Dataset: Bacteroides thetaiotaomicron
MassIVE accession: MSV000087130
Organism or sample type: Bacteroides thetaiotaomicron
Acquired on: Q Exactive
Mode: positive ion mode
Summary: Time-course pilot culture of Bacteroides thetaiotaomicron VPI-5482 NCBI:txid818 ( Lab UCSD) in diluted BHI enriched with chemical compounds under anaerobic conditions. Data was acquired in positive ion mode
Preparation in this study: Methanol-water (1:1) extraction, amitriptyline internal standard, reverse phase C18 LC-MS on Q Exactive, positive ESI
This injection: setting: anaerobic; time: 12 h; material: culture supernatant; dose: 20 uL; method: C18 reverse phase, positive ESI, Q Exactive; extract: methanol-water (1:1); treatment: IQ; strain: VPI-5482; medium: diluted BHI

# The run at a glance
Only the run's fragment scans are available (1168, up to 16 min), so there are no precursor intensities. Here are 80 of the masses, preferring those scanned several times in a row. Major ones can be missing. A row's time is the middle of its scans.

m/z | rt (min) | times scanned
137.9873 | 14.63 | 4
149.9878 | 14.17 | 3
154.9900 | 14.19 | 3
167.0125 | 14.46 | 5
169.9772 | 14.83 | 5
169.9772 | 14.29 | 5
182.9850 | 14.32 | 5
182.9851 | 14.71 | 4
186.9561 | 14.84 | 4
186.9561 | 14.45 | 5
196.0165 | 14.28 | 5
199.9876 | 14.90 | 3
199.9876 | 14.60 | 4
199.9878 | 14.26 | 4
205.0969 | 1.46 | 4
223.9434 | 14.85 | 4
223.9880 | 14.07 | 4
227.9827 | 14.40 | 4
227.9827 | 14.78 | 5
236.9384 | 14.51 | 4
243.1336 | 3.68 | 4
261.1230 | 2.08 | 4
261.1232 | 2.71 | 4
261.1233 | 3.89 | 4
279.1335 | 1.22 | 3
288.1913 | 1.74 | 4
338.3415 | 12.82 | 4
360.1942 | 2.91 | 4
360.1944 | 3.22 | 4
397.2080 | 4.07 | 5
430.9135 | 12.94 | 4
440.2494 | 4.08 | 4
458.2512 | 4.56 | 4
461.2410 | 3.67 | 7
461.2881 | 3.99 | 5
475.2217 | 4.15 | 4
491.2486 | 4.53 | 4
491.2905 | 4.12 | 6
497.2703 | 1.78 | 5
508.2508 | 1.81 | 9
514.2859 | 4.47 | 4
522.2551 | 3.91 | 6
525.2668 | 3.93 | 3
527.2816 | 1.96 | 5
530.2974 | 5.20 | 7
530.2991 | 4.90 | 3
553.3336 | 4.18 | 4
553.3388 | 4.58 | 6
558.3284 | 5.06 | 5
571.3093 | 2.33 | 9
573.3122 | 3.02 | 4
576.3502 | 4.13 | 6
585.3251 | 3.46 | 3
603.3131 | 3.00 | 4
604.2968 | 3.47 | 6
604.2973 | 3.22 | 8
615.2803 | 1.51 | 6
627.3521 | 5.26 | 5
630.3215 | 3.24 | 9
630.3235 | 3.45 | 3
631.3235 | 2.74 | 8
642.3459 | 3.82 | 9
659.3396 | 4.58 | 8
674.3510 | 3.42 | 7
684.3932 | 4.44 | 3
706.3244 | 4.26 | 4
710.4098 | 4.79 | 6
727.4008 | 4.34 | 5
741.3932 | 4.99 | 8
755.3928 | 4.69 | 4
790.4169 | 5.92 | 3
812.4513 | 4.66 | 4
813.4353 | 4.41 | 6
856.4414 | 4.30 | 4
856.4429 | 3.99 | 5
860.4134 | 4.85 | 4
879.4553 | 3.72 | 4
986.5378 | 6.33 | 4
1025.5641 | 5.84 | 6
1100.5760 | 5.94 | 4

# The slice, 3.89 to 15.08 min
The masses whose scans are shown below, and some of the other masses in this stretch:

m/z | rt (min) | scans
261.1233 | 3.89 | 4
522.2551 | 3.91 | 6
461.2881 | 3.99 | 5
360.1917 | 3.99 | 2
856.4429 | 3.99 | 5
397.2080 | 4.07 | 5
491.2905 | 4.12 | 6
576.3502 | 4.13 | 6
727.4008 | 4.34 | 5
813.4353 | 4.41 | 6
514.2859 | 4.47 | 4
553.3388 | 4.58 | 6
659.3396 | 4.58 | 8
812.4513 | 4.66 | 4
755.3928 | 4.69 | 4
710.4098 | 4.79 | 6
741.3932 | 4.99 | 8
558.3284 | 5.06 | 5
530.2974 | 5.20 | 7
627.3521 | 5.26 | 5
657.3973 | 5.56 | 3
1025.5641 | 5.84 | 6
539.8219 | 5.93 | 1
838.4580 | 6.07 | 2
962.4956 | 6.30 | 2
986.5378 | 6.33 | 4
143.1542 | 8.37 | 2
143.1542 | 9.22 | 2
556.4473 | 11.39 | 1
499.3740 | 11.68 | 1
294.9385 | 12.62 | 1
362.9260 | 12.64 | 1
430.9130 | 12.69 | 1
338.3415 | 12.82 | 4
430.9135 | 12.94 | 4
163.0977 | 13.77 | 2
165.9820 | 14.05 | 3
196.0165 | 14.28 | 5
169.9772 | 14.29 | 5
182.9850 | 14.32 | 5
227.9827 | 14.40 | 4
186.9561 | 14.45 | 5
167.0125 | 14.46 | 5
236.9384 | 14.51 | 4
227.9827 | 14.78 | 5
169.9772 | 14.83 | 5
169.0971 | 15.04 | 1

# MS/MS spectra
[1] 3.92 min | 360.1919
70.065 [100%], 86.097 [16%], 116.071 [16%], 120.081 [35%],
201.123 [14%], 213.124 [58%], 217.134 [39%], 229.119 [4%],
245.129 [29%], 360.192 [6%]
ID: The ion is C19H26N3O4+. (p = 0.98). Class: Polypeptides. May be an in-source fragment.
Peak formulas, by exact mass:
m/z 360.192 precursor
m/z 245.129 C14H17N2O2+
m/z 229.119 C10H17N2O4+
m/z 217.134 C13H17N2O+
m/z 213.124 C10H17N2O3+
m/z 201.123 C9H17N2O3+
m/z 120.081 C8H10N+
m/z 116.071 C5H10NO2+
m/z 86.097 C5H12N+
m/z 70.065 C4H8N+

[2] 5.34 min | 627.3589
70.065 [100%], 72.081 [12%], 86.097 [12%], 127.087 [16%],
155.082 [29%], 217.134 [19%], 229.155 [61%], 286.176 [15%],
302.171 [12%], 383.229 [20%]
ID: Fragments with one fitting formula: 155.082 C7H11N2O2+, 127.087 C6H11N2O+, 86.097 C5H12N+, 72.081 C4H10N+, 70.065 C4H8N+. Commonly read as 70.065 (proline immonium), though other structures fit.

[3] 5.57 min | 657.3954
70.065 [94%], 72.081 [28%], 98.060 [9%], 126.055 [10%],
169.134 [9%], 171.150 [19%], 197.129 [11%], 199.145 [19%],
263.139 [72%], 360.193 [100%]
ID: Likely CC(C)C(N)C(=O)NC(C(=O)NC(C(=O)N1CCCC1C(=O)N1CCCC1C(=O)NC(Cc1ccccc1)C(=O)O)C(C)C)C(C)C or a close isomer (C34H52N6O7, [M+H]+). (p = 0.73). Class: Polypeptides.
Peak formulas, by exact mass:
m/z 360.193 C19H26N3O4+
m/z 263.139 C14H19N2O3+
m/z 199.145 C10H19N2O2+
m/z 197.129 C10H17N2O2+
m/z 171.150 C9H19N2O+
m/z 169.134 C9H17N2O+
m/z 126.055 C6H8NO2+
m/z 98.060 C5H8NO+
m/z 72.081 C4H10N+
m/z 70.065 C4H8N+

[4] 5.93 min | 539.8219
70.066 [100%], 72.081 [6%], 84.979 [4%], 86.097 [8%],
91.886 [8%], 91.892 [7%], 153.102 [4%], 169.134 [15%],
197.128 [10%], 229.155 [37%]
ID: Fragments with one fitting formula: 169.134 C9H17N2O+, 86.097 C5H12N+, 72.081 C4H10N+, 70.066 C4H8N+. Commonly read as 70.066 (proline immonium), though other structures fit.

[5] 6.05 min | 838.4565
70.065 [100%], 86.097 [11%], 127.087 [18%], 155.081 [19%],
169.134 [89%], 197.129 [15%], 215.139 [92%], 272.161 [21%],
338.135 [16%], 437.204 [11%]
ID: Fragments with one fitting formula: 169.134 C9H17N2O+, 155.081 C7H11N2O2+, 127.087 C6H11N2O+, 86.097 C5H12N+, 70.065 C4H8N+. Commonly read as 70.065 (proline immonium), though other structures fit.

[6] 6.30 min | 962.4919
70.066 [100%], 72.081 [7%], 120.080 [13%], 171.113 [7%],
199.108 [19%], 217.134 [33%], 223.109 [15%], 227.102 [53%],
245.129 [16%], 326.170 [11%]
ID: Fragments with one fitting formula: 171.113 C8H15N2O2+, 72.081 C4H10N+, 70.066 C4H8N+. Commonly read as 70.066 (proline immonium), though other structures fit.

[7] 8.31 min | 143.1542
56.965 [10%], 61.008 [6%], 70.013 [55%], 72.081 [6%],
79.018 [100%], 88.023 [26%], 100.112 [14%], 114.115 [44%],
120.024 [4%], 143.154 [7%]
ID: Tentative composition C8H19N2+. A better scan would help confirm this. Some main peaks are unassigned, so the spectrum may be mixed.

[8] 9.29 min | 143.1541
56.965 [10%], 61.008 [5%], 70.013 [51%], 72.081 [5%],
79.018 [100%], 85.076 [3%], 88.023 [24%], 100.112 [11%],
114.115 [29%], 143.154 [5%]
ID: Tentative composition C8H19N2+. The call may need more than this one scan. Some main peaks are unassigned, so the spectrum may be mixed.

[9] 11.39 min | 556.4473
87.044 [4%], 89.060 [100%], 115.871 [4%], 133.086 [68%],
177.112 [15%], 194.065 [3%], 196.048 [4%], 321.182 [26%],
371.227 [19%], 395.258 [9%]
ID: Fragments with one fitting formula: 133.086 C6H13O3+, 89.060 C4H9O2+. Commonly read as 133.086 (polyethylene glycol unit), 89.060 (polyethylene glycol unit), though other structures fit.

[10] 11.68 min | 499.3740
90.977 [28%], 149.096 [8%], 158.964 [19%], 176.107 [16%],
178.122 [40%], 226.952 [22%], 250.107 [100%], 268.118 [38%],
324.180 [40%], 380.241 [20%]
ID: Fragments with one fitting formula: 149.096 C10H13O+. Tentative formulas, best first: C27H51N2O6+ 0.30.

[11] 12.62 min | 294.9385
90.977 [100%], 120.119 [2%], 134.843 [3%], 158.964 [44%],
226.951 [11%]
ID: Likely salt cluster ion. (p = 0.80)

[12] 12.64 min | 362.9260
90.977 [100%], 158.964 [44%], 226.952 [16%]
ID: Likely salt cluster ion. (p = 0.80)

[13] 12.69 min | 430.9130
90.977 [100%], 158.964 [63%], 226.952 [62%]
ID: Likely salt cluster ion. (p = 0.84)

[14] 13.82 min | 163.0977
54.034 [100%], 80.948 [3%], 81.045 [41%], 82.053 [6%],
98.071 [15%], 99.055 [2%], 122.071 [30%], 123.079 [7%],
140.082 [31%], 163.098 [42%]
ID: Likely formula C8H10N4 ([M+H]+, ion C8H11N4+). (p = 0.89).
Peak formulas, by exact mass:
m/z 163.098 precursor
m/z 122.071 C6H8N3+ (C2H3N lost)
m/z 98.071 C4H8N3+ (C4H3N lost)
m/z 81.045 C4H5N2+ (C4H6N2 lost)
m/z 54.034 C3H4N+

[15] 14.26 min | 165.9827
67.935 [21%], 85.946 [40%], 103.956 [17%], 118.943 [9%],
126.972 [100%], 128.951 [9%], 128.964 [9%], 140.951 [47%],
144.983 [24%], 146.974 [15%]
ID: Likely inorganic or metal-containing ion. (p = 0.80)

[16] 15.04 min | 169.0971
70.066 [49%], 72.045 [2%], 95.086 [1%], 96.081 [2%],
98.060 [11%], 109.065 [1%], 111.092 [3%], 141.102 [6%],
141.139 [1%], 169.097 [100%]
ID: Tentatively Cyclo(-Ala-Pro), CC1N=C(O)C2CCCN2C1=O or a related isomer (C8H12N2O2, [M+H]+). (p = 0.52). Class: Carboxylic acids and derivatives.
Possible structures for C8H12N2O2 [M+H]+ (probability):
41% Cyclo(-Ala-Pro), CC1N=C(O)C2CCCN2C1=O
59% other
Peak formulas, by exact mass:
m/z 169.097 precursor
m/z 141.102 C7H13N2O+ (CO lost)
m/z 111.092 C6H11N2+ (C2H2O2 lost)
m/z 98.060 C5H8NO+ (C3H5NO lost)
m/z 96.081 C6H10N+ (C2H3NO2 lost)
m/z 72.045 C3H6NO+ (C5H7NO lost)
m/z 70.066 C4H8N+ (C4H5NO2 lost)

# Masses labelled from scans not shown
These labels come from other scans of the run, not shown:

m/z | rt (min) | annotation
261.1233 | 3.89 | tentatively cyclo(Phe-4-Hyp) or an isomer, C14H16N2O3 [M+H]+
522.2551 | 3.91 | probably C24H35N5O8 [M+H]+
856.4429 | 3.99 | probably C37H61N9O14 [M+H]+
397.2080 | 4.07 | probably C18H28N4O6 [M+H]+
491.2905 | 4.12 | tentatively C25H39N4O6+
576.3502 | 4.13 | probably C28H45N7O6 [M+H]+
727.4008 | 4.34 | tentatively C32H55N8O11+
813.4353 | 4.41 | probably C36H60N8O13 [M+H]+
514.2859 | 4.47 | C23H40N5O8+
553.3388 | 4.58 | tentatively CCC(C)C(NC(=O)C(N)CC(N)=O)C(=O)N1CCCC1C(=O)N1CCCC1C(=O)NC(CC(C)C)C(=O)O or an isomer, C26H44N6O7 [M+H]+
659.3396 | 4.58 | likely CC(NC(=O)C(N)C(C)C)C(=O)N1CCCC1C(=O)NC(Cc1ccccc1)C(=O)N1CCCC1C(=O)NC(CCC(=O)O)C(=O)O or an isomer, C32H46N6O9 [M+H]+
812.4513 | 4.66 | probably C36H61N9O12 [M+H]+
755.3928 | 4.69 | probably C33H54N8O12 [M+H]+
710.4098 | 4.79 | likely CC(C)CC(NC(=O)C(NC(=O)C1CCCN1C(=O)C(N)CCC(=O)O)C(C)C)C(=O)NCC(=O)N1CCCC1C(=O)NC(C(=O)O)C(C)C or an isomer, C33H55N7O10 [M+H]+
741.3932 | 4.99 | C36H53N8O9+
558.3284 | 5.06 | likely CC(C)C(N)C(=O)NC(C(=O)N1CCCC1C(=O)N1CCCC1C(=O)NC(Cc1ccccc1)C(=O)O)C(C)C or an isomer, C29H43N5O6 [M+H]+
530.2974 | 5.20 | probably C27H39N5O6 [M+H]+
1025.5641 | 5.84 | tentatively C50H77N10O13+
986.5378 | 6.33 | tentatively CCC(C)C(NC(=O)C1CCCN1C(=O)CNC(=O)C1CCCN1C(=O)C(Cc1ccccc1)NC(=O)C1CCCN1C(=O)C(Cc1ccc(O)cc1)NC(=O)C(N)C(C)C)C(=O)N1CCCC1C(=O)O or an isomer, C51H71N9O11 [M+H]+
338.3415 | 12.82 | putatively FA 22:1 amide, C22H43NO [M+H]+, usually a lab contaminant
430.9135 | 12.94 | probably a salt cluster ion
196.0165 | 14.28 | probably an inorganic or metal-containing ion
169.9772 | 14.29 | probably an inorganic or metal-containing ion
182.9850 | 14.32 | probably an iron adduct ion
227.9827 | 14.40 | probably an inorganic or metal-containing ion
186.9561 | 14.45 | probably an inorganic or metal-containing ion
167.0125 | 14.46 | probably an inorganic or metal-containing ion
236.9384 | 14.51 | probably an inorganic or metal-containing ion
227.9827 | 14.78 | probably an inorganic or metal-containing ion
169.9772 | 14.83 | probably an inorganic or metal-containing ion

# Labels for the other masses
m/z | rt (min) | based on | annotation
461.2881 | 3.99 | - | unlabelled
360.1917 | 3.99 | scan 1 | C19H26N3O4+
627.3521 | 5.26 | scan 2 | unlabelled
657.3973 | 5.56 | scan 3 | likely CC(C)C(N)C(=O)NC(C(=O)NC(C(=O)N1CCCC1C(=O)N1CCCC1C(=O)NC(Cc1ccccc1)C(=O)O)C(C)C)C(C)C or an isomer, C34H52N6O7 [M+H]+
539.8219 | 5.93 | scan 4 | unlabelled
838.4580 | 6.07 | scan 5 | unlabelled
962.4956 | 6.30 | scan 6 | unlabelled
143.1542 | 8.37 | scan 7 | tentatively C8H19N2+ (the spectrum may be mixed)
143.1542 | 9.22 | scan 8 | tentatively C8H19N2+ (the spectrum may be mixed)
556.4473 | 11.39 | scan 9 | unlabelled
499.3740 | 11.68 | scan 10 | unlabelled
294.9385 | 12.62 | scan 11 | probably a salt cluster ion
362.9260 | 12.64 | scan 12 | probably a salt cluster ion
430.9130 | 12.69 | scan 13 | probably a salt cluster ion
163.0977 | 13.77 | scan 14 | probably C8H10N4 [M+H]+
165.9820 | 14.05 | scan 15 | probably an inorganic or metal-containing ion
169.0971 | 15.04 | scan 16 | tentatively Cyclo(-Ala-Pro) or an isomer, C8H12N2O2 [M+H]+